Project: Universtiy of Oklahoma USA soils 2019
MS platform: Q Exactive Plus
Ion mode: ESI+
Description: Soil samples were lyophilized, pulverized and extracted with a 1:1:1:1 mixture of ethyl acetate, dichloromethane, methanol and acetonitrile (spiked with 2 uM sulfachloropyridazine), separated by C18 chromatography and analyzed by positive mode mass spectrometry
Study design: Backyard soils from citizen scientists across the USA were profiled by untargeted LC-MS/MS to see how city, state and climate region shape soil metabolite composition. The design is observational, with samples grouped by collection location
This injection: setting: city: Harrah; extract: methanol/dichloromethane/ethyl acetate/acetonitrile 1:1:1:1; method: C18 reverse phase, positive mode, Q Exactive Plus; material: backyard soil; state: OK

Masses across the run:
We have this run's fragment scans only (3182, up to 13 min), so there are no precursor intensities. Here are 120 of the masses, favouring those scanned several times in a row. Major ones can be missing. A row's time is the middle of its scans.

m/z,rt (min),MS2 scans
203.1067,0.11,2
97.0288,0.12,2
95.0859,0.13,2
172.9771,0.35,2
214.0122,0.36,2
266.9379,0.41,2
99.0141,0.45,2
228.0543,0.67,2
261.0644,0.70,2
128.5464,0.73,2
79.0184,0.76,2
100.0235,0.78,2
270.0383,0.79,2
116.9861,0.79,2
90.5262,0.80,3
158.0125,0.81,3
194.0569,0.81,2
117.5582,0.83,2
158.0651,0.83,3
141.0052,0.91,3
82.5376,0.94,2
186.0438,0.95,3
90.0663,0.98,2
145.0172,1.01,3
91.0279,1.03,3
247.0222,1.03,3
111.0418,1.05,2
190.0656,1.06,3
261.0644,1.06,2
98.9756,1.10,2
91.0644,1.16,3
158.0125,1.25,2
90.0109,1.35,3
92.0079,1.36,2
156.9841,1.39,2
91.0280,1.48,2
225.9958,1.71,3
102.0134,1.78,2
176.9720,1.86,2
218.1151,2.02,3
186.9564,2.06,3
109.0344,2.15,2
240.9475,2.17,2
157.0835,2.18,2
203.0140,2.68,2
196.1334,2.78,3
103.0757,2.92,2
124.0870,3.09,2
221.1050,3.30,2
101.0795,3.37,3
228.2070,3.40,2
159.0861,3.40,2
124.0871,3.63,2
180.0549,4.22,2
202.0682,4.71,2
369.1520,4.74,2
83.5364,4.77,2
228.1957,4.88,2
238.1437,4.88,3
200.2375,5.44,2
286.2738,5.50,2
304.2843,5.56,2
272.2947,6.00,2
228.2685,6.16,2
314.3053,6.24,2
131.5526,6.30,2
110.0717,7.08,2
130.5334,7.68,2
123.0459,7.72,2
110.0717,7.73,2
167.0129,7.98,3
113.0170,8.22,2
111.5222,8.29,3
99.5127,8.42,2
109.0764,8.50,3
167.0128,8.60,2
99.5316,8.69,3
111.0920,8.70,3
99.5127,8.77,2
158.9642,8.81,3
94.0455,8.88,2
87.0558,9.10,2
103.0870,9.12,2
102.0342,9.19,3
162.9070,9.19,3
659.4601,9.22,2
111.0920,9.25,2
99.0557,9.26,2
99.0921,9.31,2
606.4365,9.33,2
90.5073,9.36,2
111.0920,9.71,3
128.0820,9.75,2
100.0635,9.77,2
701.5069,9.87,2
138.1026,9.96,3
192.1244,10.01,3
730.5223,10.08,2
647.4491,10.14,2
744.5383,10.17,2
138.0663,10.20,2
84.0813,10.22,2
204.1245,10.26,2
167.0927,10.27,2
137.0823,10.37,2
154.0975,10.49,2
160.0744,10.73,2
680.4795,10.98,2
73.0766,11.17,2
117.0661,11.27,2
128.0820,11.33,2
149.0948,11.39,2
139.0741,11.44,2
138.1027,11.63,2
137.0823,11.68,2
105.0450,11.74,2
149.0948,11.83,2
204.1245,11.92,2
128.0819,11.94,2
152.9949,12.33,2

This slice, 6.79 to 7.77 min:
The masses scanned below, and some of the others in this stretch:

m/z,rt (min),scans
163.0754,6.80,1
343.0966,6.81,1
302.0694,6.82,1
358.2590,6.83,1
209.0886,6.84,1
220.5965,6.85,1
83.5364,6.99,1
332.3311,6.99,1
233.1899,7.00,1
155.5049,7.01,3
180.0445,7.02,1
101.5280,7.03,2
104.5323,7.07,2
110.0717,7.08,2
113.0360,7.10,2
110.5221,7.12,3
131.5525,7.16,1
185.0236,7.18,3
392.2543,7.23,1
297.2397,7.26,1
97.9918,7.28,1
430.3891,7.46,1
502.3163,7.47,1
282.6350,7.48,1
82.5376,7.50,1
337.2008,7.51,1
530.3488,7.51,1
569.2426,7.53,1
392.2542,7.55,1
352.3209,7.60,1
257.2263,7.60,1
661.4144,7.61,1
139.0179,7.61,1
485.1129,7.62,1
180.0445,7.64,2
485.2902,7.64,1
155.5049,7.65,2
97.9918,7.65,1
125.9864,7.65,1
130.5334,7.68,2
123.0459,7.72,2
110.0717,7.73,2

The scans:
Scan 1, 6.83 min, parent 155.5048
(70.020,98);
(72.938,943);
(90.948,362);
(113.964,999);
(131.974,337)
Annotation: Likely inorganic or metal-containing ion. Confidence 0.80.

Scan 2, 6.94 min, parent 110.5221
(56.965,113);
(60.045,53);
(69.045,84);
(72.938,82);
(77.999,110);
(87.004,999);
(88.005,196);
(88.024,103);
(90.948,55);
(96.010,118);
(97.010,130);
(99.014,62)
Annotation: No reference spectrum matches. No confident formula.

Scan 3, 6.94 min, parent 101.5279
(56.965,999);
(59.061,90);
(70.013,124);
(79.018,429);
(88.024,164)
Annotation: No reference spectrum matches. No confident formula.

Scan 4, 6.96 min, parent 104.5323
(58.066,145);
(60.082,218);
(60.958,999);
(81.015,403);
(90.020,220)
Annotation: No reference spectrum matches. No confident formula.

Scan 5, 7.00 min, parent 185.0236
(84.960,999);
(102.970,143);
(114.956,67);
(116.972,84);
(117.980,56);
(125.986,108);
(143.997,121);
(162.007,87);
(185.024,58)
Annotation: Reads as calcium adduct ion (CaC5H9N2O3+). Confidence 0.93.

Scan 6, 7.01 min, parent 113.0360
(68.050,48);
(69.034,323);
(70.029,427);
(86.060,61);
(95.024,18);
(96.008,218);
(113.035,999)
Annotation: Tentatively Uracil, O=c1cc[nH]c(=O)[nH]1 (C4H4N2O2, [M+H]+). Confidence 0.52.
Chance of each structure for C4H4N2O2 [M+H]+: Uracil, O=c1cc[nH]c(=O)[nH]1 0.52 | not listed 0.48
Annotated peaks: 113.035 C4H5N2O2+ (precursor) | 96.008 C4H2NO2+ (NH3 lost) | 95.024 C4H3N2O+ (H2O lost) | 70.029 C3H4NO+ (HNCO lost)

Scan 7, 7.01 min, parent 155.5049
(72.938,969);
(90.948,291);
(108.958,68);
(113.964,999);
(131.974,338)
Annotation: Likely inorganic or metal-containing ion. Confidence 0.80.

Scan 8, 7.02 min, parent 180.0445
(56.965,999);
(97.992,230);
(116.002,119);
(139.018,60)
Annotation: Reads as calcium adduct ion (CaC6H10N3O+). Confidence 0.90.

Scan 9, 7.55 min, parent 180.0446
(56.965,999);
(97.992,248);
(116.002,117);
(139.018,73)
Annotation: Reads as calcium adduct ion (CaC6H10N3O+). Confidence 0.90.

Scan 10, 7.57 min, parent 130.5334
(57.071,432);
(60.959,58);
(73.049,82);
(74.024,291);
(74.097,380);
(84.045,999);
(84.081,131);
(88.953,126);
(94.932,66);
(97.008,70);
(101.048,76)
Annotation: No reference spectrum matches. No confident formula.

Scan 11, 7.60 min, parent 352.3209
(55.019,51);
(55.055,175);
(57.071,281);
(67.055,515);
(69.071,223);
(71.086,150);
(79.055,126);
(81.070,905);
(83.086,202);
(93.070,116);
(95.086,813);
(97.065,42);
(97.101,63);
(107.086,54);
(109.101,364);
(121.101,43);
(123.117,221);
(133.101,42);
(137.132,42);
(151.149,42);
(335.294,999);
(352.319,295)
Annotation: Tentatively the lipid FA 22:3 (C22H38O2, [M+NH4]+). Confidence 0.50.
Annotated peaks: 352.319 C22H42NO2+ (precursor) | 335.294 C22H39O2+ (NH3 lost) | 151.149 C11H19+ | 137.132 C10H17+ | 133.101 C10H13+ | 123.117 C9H15+ | 121.101 C9H13+ | 109.101 C8H13+ | 107.086 C8H11+ | 97.101 C7H13+ | 97.065 C6H9O+ | 95.086 C7H11+ | 93.070 C7H9+ | 83.086 C6H11+ | 81.070 C6H9+ | 79.055 C6H7+ | 71.086 C5H11+ | 69.071 C5H9+ | 67.055 C5H7+ | 57.071 C4H9+ | 55.055 C4H7+ | 55.019 C3H3O+

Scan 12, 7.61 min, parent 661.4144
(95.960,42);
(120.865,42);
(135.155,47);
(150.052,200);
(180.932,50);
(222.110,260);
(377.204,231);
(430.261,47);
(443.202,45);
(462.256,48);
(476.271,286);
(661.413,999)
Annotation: Ion C33H58N4NaO8+, likely [M+Na]+ of C33H58N4O8; structure open. Confidence 0.79. Class: Peptidomimetics. A better scan would help confirm this.
Chance of each structure for C33H58N4O8 [M+Na]+: Sporidesmolide-I, CC(C)CC1N=C(O)C(C(C)C)N=C(O)C(C(C)C)OC(=O)C(CC(C)C)N(C)C(=O)C(C(C)C)N=C(O)C(C(C)C)OC1=O 0.12 | CC(C)CC1NC(=O)C(C(C)C)NC(=O)CC(C)COC(=O)C(CC(C)C)N(C)C(=O)C(C(C)C)NC(=O)C(C(C)C)OC1=O 0.10 | not listed 0.78
Annotated peaks: 661.413 C33H58N4NaO8+ (precursor) | 462.256 C22H37N3NaO6+ | 430.261 C25H36NO5+

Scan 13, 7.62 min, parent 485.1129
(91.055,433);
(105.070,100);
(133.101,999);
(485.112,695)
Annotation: Best ion formula, uncertain: C23H21F3N2NaO3S+. This ion alone may not settle the call. Confidence 0.89.
Annotated peaks: 485.112 C23H21F3N2NaO3S+ (precursor) | 133.101 C10H13+ | 105.070 C8H9+

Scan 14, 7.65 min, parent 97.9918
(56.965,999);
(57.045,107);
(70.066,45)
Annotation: Likely inorganic or metal-containing ion. A better scan would help confirm this. Confidence 0.77.

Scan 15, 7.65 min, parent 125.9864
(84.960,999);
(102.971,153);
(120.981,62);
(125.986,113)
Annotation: Reads as calcium adduct ion (CaC3H4NO2+). Confidence 0.65.

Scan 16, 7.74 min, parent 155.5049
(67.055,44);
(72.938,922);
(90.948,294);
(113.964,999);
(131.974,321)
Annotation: Likely inorganic or metal-containing ion. Confidence 0.80.

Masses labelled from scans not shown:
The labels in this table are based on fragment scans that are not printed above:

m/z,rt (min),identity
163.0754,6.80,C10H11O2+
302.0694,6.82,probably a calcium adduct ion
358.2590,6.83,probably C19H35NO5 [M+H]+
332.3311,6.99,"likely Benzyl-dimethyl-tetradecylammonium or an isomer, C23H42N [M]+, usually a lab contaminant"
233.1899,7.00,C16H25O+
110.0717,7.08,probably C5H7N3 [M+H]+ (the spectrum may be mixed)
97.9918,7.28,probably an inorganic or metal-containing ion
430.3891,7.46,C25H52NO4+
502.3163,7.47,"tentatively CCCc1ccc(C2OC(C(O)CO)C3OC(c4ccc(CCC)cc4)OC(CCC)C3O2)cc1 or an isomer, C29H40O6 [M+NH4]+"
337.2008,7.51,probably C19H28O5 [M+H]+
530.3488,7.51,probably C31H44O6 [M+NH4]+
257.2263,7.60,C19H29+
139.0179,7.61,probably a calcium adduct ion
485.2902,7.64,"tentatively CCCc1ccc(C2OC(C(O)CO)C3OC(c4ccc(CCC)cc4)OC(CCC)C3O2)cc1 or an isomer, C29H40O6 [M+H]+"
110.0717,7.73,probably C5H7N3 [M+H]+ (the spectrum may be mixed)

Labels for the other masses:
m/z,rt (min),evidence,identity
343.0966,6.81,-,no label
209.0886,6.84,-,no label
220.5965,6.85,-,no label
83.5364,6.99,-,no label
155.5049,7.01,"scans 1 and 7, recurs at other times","probably an inorganic or metal-containing ion (perhaps background, or a peak's tail)"
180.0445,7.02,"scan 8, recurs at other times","probably a calcium adduct ion (perhaps background, or a peak's tail)"
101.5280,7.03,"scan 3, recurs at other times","no label (perhaps background, or a peak's tail)"
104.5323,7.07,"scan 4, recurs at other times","no label (perhaps background, or a peak's tail)"
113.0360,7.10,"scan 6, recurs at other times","tentatively Uracil, C4H4N2O2 [M+H]+ (perhaps background, or a peak's tail)"
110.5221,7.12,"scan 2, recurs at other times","no label (perhaps background, or a peak's tail)"
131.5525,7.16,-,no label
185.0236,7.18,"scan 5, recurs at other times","probably a calcium adduct ion (perhaps background, or a peak's tail)"
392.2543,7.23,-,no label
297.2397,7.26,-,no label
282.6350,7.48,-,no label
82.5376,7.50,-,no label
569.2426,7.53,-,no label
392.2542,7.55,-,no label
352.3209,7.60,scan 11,"tentatively FA 22:3, C22H38O2 [M+NH4]+"
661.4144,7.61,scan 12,probably C33H58N4O8 [M+Na]+
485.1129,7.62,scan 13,tentatively C23H21F3N2NaO3S+
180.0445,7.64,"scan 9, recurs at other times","probably a calcium adduct ion (perhaps background, or a peak's tail)"
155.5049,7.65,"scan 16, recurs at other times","probably an inorganic or metal-containing ion (perhaps background, or a peak's tail)"
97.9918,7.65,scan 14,probably an inorganic or metal-containing ion
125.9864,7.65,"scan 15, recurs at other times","probably a calcium adduct ion (perhaps background, or a peak's tail)"
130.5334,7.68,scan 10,no label
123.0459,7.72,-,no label